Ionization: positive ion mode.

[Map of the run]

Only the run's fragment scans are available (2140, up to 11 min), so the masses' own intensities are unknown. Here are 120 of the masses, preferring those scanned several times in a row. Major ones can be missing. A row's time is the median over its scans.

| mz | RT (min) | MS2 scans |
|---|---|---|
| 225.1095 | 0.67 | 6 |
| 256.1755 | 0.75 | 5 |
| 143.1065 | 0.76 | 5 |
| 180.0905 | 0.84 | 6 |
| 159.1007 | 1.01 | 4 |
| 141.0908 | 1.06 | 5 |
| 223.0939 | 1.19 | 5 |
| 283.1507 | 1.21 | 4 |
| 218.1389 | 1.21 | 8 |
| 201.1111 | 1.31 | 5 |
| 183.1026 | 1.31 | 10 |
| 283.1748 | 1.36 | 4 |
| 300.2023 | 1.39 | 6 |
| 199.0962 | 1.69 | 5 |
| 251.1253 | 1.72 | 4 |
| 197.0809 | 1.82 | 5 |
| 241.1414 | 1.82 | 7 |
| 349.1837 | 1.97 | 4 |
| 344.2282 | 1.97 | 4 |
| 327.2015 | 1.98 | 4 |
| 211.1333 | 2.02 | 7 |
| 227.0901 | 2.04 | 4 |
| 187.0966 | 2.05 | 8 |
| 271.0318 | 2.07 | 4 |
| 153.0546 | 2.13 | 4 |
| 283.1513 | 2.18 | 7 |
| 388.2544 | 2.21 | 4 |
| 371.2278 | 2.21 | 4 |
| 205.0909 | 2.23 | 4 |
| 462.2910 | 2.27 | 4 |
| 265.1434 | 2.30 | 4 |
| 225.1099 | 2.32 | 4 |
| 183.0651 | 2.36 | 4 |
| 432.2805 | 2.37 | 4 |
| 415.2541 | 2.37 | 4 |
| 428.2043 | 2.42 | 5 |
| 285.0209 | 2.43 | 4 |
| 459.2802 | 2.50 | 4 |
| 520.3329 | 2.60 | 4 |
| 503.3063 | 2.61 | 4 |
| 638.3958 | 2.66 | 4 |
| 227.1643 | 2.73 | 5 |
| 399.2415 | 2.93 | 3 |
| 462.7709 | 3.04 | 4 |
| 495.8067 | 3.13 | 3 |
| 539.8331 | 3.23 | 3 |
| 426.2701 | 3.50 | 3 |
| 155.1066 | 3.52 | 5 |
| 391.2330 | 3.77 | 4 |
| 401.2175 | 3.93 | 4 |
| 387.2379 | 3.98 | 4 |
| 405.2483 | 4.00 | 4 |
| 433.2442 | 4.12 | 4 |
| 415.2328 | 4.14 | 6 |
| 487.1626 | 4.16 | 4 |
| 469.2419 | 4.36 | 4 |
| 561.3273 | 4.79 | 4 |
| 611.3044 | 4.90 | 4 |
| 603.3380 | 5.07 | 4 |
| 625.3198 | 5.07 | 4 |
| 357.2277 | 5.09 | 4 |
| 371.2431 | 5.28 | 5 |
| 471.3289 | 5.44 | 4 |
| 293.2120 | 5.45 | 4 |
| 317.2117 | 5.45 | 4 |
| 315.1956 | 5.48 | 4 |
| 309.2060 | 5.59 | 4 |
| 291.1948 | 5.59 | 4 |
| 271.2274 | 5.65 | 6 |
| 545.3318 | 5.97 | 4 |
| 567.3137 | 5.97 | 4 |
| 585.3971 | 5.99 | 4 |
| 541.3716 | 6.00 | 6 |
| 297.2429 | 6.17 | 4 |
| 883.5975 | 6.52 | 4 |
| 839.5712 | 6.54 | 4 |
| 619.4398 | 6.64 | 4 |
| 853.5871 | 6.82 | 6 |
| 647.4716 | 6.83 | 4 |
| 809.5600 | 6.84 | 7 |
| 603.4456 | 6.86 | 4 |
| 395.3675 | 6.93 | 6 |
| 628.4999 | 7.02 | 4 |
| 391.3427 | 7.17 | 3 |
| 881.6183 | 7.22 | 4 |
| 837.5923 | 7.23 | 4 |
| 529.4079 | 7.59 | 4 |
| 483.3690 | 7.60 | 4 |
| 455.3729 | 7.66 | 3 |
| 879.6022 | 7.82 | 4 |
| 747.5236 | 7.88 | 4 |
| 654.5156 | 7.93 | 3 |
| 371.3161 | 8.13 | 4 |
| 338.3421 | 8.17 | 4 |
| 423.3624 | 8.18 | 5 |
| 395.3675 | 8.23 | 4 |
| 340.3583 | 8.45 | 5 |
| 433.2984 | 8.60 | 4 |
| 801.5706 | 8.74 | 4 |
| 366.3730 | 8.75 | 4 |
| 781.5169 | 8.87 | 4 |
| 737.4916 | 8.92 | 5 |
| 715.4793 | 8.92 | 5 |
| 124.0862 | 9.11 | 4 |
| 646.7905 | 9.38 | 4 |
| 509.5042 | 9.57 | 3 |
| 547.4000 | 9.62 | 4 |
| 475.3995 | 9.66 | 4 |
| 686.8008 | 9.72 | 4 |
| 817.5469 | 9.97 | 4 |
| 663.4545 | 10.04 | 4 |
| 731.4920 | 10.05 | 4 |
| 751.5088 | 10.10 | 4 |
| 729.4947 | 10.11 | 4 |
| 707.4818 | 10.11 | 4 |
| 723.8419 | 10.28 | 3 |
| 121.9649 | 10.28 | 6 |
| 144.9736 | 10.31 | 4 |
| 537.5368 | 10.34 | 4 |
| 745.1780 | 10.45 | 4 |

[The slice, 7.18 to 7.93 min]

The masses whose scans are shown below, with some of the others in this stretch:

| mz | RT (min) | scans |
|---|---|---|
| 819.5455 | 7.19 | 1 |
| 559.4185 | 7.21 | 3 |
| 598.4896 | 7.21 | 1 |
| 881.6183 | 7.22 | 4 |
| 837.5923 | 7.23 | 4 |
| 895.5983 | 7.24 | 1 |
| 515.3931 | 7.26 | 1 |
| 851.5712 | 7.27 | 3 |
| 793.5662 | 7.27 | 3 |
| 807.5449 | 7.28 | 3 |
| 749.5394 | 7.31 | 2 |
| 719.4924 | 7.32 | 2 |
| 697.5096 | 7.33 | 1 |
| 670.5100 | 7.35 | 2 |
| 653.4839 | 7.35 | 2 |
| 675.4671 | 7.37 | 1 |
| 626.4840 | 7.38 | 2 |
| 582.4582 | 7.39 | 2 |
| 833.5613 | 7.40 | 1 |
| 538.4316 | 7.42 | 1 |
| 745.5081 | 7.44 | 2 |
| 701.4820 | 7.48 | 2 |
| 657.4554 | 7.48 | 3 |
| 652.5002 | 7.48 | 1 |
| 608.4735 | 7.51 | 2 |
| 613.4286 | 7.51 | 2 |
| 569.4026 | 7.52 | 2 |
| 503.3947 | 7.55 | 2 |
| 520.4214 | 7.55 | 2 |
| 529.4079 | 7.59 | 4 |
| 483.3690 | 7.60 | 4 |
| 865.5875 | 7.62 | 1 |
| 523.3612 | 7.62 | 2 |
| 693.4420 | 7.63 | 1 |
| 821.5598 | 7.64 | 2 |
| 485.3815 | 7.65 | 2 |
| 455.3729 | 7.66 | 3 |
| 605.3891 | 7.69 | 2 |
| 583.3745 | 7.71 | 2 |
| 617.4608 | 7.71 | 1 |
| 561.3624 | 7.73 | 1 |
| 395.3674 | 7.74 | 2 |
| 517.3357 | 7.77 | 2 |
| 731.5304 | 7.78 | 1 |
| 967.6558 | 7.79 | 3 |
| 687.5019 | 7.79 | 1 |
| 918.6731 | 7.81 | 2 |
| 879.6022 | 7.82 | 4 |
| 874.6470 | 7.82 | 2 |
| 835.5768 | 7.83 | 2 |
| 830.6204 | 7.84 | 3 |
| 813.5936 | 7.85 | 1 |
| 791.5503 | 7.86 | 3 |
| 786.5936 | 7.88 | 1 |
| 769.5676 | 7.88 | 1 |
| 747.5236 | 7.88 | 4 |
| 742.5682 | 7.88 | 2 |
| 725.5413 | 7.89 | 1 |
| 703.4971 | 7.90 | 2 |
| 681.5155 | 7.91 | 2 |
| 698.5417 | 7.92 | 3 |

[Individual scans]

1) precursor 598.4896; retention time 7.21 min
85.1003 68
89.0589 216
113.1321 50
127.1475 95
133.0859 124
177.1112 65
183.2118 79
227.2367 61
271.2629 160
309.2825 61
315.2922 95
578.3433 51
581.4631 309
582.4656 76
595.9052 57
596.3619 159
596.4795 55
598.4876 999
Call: Ion formula probably C31H68NO9+.
Peak formulas, by exact mass: 598.4876: precursor | 581.4631: C31H65O9+ loss of NH3 | 315.2922: C22H37N+• | 271.2629: C17H35O2+ | 227.2367: C15H31O+ | 127.1475: C9H19+ | 113.1321: C8H17+ | 85.1003: C6H13+

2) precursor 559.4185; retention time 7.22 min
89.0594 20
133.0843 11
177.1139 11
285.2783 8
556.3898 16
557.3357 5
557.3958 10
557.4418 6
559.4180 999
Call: Ion formula probably C29H60NaO8+. This scan alone may not settle the call.

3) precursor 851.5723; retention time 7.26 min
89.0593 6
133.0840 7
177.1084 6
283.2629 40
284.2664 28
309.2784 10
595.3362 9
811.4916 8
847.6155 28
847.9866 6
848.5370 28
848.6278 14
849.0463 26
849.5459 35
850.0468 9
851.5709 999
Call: Ion formula probably C42H84NaO15+. Another ion of the same compound would help confirm this.

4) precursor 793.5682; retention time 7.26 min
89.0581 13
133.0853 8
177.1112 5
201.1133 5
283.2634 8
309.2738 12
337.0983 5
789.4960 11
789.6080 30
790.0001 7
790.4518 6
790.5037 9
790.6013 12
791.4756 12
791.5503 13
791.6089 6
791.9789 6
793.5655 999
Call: Ion formula probably C44H83NaO8P+. Another ion of the same compound would help confirm this.

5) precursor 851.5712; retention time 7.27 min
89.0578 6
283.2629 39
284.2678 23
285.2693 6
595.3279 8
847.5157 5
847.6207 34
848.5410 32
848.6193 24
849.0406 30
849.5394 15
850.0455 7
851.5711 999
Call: Ion formula probably C42H84NaO15+. Another ion of the same compound would help confirm this.

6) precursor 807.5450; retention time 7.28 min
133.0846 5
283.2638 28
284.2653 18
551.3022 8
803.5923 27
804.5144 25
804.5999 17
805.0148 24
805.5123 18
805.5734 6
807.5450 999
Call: Ion formula probably C40H80NaO14+. Another ion of the same compound would help confirm this.

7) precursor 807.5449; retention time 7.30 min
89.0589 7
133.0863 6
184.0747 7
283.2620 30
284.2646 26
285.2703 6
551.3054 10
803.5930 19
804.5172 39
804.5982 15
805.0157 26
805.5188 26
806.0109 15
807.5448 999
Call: Ion formula probably C40H80NaO14+. Another ion of the same compound would help confirm this.

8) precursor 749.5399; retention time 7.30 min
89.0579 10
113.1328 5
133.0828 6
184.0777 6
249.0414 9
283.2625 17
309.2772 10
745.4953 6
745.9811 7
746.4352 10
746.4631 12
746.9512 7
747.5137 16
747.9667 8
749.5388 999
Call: Ion formula probably C40H77O12+.

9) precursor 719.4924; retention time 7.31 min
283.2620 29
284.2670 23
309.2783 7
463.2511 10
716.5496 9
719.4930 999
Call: Ion formula probably C36H72NaO12+. This scan alone may not settle the call.
Peak formulas, by exact mass: 719.4930: precursor | 463.2511: C20H40NaO10+ | 309.2783: C20H37O2+ | 283.2620: C18H35O2+
Chance of each structure for C36H72O12 [M+Na]+: CCCCCCCCCCCCCCCC(=O)OCCOCCOCCOCCOCCOCCOCCOCCOCCOCCO, p=0.26 | other, p=0.74

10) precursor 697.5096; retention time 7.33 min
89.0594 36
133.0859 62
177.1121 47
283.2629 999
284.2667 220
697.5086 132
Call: [M+H]+ of C36H72O12; a weak lead is CCCCCCCCCCCCCCCC(=O)OCCOCCOCCOCCOCCOCCOCCOCCOCCOCCO or something close to it. Class: Fatty Acyls.
Peak formulas, by exact mass: 697.5086: precursor | 283.2629: C18H35O2+ | 177.1121: C8H17O4+ | 133.0859: C6H13O3+

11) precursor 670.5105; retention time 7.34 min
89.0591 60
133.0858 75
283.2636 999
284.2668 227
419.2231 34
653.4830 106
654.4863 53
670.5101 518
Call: [M+NH4]+ of C34H68O11; probably CCCCCCCCCCCCCCCC(=O)OCCOCCOCCOCCOCCOCCOCCOCCOCCO or a near isomer. Class: Fatty Acyls.
Peak formulas, by exact mass: 670.5101: precursor | 653.4830: C34H69O11+ loss of NH3 | 283.2636: C18H35O2+ | 133.0858: C6H13O3+ | 89.0591: C4H9O2+

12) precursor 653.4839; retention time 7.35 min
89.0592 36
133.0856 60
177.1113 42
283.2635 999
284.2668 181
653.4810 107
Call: Appears at about the same time as scan 11, and together they fit one molecule, C34H68O11, as [M+NH4]+ there and [M+H]+ here. [M+H]+ of C34H68O11; a weak lead is CCCCCCCCCCCCCCCC(=O)OCCOCCOCCOCCOCCOCCOCCOCCOCCO or something close to it.
Peak formulas, by exact mass: 653.4810: precursor | 283.2635: C18H35O2+ | 177.1113: C8H17O4+ | 133.0856: C6H13O3+

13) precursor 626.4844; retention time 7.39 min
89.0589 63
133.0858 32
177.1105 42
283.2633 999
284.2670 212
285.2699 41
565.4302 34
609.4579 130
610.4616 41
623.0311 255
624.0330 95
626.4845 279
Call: [M+NH4]+ of C32H64O10; probably CCCCCCCCCCCCCCCC(=O)OCCOCCOCCOCCOCCOCCOCCOCCO or a near isomer. Class: Fatty Acyls.
Peak formulas, by exact mass: 626.4845: precursor | 609.4579: C32H65O10+ loss of NH3 | 283.2633: C18H35O2+ | 89.0589: C4H9O2+

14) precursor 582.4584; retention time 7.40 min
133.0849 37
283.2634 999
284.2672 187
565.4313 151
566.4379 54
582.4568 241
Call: [M+NH4]+ of C30H60O9; probably CCCCCCCCCCCCCCCC(=O)OCCOCCOCCOCCOCCOCCOCCO or a near isomer.
Peak formulas, by exact mass: 582.4568: precursor | 565.4313: C30H61O9+ loss of NH3 | 283.2634: C18H35O2+

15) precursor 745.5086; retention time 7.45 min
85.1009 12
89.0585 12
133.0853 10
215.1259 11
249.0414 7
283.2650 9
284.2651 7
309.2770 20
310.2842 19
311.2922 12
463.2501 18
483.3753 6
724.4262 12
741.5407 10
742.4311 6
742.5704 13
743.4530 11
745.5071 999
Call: Ion formula probably C38H74NaO12+.

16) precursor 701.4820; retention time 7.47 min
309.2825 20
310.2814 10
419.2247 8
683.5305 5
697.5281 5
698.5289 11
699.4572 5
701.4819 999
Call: Ion formula probably C36H70NaO11+. This scan alone may not settle the call.

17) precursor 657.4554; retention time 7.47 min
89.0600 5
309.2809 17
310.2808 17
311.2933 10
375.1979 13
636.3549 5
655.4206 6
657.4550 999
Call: Ion formula probably C34H66NaO10+.

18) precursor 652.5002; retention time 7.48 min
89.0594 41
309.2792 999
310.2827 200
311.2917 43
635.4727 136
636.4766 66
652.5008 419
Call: [M+NH4]+ of C34H66O10; a weak lead is CCCCCCCCC=CCCCCCCCC(=O)OCCOCCOCCOCCOCCOCCOCCOCCO or something close to it. Class: Fatty Acyls.
Peak formulas, by exact mass: 652.5008: precursor | 635.4727: C34H67O10+ loss of NH3 | 309.2792: C20H37O2+

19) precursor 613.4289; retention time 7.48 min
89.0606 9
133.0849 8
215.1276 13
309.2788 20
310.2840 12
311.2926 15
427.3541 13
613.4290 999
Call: Ion C32H62NaO9+, likely [M+Na]+ of C32H62O9; structure open.
Peak formulas, by exact mass: 613.4290: precursor | 311.2926: C20H39O2+ | 309.2788: C20H37O2+ | 215.1276: C11H19O4+
Chance of each structure for C32H62O9 [M+Na]+: CCCCCCCCC=CCCCCCCCC(=O)OCCOCCOCCOCCOCCOCCOCCO (in silico), p=0.15 | CCCCCCCCC=CCCCCCCCCOCCOCC(OCCO)C1OCC(OCCO)C1OCCO, p=0.12 | other, p=0.73

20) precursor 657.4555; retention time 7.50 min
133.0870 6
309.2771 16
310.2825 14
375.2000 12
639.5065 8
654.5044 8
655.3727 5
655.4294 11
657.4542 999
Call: Comes out with scan 18, and the two masses fit one molecule, C34H66O10, as [M+NH4]+ there and [M+Na]+ here. So this ion is probably C34H66NaO10+.

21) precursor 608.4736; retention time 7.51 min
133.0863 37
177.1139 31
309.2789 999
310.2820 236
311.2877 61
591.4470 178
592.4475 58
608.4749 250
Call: Comes out with scan 19, and the two masses fit one molecule, C32H62O9, as [M+Na]+ there and [M+NH4]+ here. That would make the ion C32H66NO9+.
Peak formulas, by exact mass: 608.4749: precursor | 591.4470: C32H63O9+ loss of NH3 | 309.2789: C20H37O2+

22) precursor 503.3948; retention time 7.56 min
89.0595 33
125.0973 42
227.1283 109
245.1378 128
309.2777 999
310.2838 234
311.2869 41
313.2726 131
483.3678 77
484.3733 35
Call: Ion C28H55O7+, likely [M+H]+ of C28H54O7; structure open.
Peak formulas, by exact mass: 313.2726: C19H37O3+ | 309.2777: C20H37O2+ | 245.1378: C12H21O5+ | 227.1283: C12H19O4+

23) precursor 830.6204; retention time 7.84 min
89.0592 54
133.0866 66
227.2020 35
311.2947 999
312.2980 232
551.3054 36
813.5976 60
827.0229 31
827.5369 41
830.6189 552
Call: [M+NH4]+ of C42H84O14; a weak lead is CCCCCCCCCCCCCCCCCC(=O)OCCOCCOCCOCCOCCOCCOCCOCCOCCOCCOCCOCCO or something close to it. This scan alone may not settle the call.
Peak formulas, by exact mass: 830.6189: precursor | 311.2947: C20H39O2+ | 133.0866: C6H13O3+ | 89.0592: C4H9O2+

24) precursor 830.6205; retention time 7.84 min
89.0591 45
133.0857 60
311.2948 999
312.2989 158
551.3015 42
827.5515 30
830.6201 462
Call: [M+NH4]+ of C42H84O14; a weak lead is CCCCCCCCCCCCCCCCCC(=O)OCCOCCOCCOCCOCCOCCOCCOCCOCCOCCOCCOCCO or something close to it. This scan alone may not settle the call.
Peak formulas, by exact mass: 830.6201: precursor | 311.2948: C20H39O2+ | 133.0857: C6H13O3+ | 89.0591: C4H9O2+

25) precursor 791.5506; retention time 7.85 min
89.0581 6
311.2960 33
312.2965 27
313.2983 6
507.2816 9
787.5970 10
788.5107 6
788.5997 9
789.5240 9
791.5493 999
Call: Ion formula probably C40H80NaO13+. Another ion of the same compound would help confirm this.

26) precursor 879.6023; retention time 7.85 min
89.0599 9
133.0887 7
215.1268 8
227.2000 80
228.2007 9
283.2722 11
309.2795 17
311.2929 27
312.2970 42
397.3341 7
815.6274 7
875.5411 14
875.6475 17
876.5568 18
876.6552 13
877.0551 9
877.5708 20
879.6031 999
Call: Ion formula probably C44H88NaO15+. Another ion of the same compound would help confirm this.

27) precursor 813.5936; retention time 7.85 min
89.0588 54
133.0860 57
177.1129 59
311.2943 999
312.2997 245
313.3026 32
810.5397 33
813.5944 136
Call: Comes out with scan 23, and together they fit one molecule, C42H84O14, as [M+NH4]+ there and [M+H]+ here. [M+H]+ of C42H84O14; a weak lead is CCCCCCCCCCCCCCCCCC(=O)OCCOCCOCCOCCOCCOCCOCCOCCOCCOCCOCCOCCO or something close to it. This scan alone may not settle the call.
Peak formulas, by exact mass: 813.5944: precursor | 311.2943: C20H39O2+ | 133.0860: C6H13O3+ | 89.0588: C4H9O2+

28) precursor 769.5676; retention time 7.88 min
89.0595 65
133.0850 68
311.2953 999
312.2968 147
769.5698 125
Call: [M+H]+ of C40H80O13; a weak lead is CCCCCCCCCCCCCCCCCC(=O)OCCOCCOCCOCCOCCOCCOCCOCCOCCOCCOCCO or something close to it.
Peak formulas, by exact mass: 769.5698: precursor | 311.2953: C20H39O2+ | 133.0850: C6H13O3+ | 89.0595: C4H9O2+

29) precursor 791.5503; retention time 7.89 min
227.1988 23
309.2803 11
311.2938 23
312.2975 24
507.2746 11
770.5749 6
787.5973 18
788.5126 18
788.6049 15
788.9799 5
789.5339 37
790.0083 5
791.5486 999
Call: Comes out with scan 28, and the two masses fit one molecule, C40H80O13, as [M+H]+ there and [M+Na]+ here. Going by this scan only: Ion formula probably C41H80N2O10P+. This scan alone may not settle the call.

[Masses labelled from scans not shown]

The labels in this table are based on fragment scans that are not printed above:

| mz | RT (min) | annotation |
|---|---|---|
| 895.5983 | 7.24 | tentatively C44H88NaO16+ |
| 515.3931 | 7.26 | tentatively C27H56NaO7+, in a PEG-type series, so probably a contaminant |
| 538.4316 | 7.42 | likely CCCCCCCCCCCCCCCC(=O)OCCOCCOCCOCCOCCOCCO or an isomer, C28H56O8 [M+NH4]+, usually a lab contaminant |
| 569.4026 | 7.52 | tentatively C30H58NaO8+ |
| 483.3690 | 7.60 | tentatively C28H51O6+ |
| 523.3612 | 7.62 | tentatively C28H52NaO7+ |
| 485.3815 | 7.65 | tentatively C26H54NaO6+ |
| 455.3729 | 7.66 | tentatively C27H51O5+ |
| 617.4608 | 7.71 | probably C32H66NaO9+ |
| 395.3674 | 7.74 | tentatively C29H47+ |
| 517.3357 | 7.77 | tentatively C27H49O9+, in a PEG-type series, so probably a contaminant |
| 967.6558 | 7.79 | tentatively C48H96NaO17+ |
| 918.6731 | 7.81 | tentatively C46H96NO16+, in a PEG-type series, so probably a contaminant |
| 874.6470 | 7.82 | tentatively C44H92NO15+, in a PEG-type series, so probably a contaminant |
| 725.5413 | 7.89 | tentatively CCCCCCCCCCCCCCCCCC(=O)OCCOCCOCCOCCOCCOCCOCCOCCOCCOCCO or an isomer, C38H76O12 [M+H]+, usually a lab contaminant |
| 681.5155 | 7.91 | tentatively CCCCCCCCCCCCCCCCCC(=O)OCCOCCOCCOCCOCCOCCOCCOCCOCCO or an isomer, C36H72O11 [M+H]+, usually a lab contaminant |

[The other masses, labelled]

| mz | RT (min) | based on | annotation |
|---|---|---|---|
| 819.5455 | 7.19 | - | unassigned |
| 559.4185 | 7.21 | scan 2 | tentatively C29H60NaO8+, in a PEG-type series, so probably a contaminant |
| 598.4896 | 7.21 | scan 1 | tentatively C31H68NO9+ |
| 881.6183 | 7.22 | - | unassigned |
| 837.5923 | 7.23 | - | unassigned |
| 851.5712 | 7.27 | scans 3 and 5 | tentatively C42H84NaO15+ |
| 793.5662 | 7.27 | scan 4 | tentatively C44H83NaO8P+ |
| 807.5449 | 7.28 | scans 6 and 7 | tentatively C40H80NaO14+ |
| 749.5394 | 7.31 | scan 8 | tentatively C40H77O12+ |
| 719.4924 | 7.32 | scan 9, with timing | probably [M+Na]+ of the molecule that gives 697.5096 (C36H72O12), usually a lab contaminant |
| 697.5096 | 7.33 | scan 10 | tentatively CCCCCCCCCCCCCCCC(=O)OCCOCCOCCOCCOCCOCCOCCOCCOCCOCCO or an isomer, C36H72O12 [M+H]+, usually a lab contaminant |
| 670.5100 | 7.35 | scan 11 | likely CCCCCCCCCCCCCCCC(=O)OCCOCCOCCOCCOCCOCCOCCOCCOCCO or an isomer, C34H68O11 [M+NH4]+, usually a lab contaminant |
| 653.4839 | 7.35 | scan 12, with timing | probably [M+H]+ of the molecule that gives 670.5100 (C34H68O11), usually a lab contaminant |
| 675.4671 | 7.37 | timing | probably [M+Na]+ of the molecule that gives 670.5100 (C34H68O11), usually a lab contaminant |
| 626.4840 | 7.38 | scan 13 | likely CCCCCCCCCCCCCCCC(=O)OCCOCCOCCOCCOCCOCCOCCOCCO or an isomer, C32H64O10 [M+NH4]+, usually a lab contaminant |
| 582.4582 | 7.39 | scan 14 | likely CCCCCCCCCCCCCCCC(=O)OCCOCCOCCOCCOCCOCCOCCO or an isomer, C30H60O9 [M+NH4]+, usually a lab contaminant |
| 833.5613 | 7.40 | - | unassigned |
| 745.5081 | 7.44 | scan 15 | tentatively C38H74NaO12+ |
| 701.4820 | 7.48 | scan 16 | tentatively C36H70NaO11+ |
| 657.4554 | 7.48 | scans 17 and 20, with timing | probably [M+Na]+ of the molecule that gives 652.5002 (C34H66O10), usually a lab contaminant |
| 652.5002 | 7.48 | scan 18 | tentatively CCCCCCCCC=CCCCCCCCC(=O)OCCOCCOCCOCCOCCOCCOCCOCCO or an isomer, C34H66O10 [M+NH4]+, usually a lab contaminant |
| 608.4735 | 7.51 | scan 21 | probably C32H62O9 [M+NH4]+, in a PEG-type series, so probably a contaminant |
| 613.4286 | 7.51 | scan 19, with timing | probably [M+Na]+ of the molecule that gives 608.4735 (C32H62O9), in a PEG-type series, so probably a contaminant |
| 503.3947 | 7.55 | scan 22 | probably C28H54O7 [M+H]+ |
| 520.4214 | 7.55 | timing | probably [M+NH4]+ of the molecule that gives 503.3947 (C28H54O7) |
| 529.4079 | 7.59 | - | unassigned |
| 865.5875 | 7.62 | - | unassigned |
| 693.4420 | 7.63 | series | likely a PEG-type polymer or detergent, one of a series with steps of C2H4O |
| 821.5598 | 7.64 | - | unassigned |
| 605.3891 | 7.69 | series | likely a PEG-type polymer or detergent, one of a series with steps of C2H4O |
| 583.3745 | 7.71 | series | likely a PEG-type polymer or detergent, one of a series with steps of C2H4O |
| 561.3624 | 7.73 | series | likely a PEG-type polymer or detergent, one of a series with steps of C2H4O |
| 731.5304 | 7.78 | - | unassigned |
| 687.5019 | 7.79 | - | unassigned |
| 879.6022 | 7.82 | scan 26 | tentatively C44H88NaO15+ |
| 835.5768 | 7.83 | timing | probably [M+Na]+ of the molecule that gives 813.5936 (C42H84O14), usually a lab contaminant |
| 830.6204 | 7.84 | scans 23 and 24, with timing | probably [M+NH4]+ of the molecule that gives 813.5936 (C42H84O14), usually a lab contaminant |
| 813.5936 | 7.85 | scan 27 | tentatively CCCCCCCCCCCCCCCCCC(=O)OCCOCCOCCOCCOCCOCCOCCOCCOCCOCCOCCOCCO or an isomer, C42H84O14 [M+H]+, usually a lab contaminant |
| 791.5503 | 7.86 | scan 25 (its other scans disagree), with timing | probably [M+Na]+ of the molecule that gives 769.5676 (C40H80O13), usually a lab contaminant |
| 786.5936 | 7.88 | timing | probably [M+NH4]+ of the molecule that gives 769.5676 (C40H80O13), usually a lab contaminant |
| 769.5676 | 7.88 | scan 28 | tentatively CCCCCCCCCCCCCCCCCC(=O)OCCOCCOCCOCCOCCOCCOCCOCCOCCOCCOCCO or an isomer, C40H80O13 [M+H]+, usually a lab contaminant |
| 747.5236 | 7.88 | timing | probably [M+Na]+ of the molecule that gives 725.5413 (C38H76O12), usually a lab contaminant |
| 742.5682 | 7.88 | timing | probably [M+NH4]+ of the molecule that gives 725.5413 (C38H76O12), usually a lab contaminant |
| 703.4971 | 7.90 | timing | probably [M+Na]+ of the molecule that gives 681.5155 (C36H72O11), usually a lab contaminant |
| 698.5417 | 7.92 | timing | probably [M+NH4]+ of the molecule that gives 681.5155 (C36H72O11), usually a lab contaminant |

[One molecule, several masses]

- At 7.33 min, 2 masses probably come from one molecule, tentatively CCCCCCCCCCCCCCCC(=O)OCCOCCOCCOCCOCCOCCOCCOCCOCCOCCO or an isomer (C36H72O12), usually a lab contaminant: 697.5096 [M+H]+ and 719.4924 [M+Na]+.
- At 7.35 min, 3 masses probably come from one molecule, likely CCCCCCCCCCCCCCCC(=O)OCCOCCOCCOCCOCCOCCOCCOCCOCCO or an isomer (C34H68O11), usually a lab contaminant: 670.5100 [M+NH4]+, 653.4839 [M+H]+ and 675.4671 [M+Na]+.
- At 7.48 min, 2 masses probably come from one molecule, tentatively CCCCCCCCC=CCCCCCCCC(=O)OCCOCCOCCOCCOCCOCCOCCOCCO or an isomer (C34H66O10), usually a lab contaminant: 652.5002 [M+NH4]+ and 657.4554 [M+Na]+.
- At 7.51 min, 2 masses probably come from one molecule, C32H62O9, in a PEG-type series, so probably a contaminant: 608.4735 [M+NH4]+ and 613.4286 [M+Na]+.
- At 7.55 min, 2 masses probably come from one molecule, C28H54O7: 503.3947 [M+H]+ and 520.4214 [M+NH4]+.
- At 7.85 min, 3 masses probably come from one molecule, tentatively CCCCCCCCCCCCCCCCCC(=O)OCCOCCOCCOCCOCCOCCOCCOCCOCCOCCOCCOCCO or an isomer (C42H84O14), usually a lab contaminant: 813.5936 [M+H]+, 835.5768 [M+Na]+ and 830.6204 [M+NH4]+.
- At 7.88 min, 3 masses probably come from one molecule, tentatively CCCCCCCCCCCCCCCCCC(=O)OCCOCCOCCOCCOCCOCCOCCOCCOCCOCCOCCO or an isomer (C40H80O13), usually a lab contaminant: 769.5676 [M+H]+, 791.5503 [M+Na]+ and 786.5936 [M+NH4]+.
- At 7.89 min, 3 masses probably come from one molecule, tentatively CCCCCCCCCCCCCCCCCC(=O)OCCOCCOCCOCCOCCOCCOCCOCCOCCOCCO or an isomer (C38H76O12), usually a lab contaminant: 725.5413 [M+H]+, 747.5236 [M+Na]+ and 742.5682 [M+NH4]+.
- At 7.91 min, 3 masses probably come from one molecule, tentatively CCCCCCCCCCCCCCCCCC(=O)OCCOCCOCCOCCOCCOCCOCCOCCOCCO or an isomer (C36H72O11), usually a lab contaminant: 681.5155 [M+H]+, 703.4971 [M+Na]+ and 698.5417 [M+NH4]+.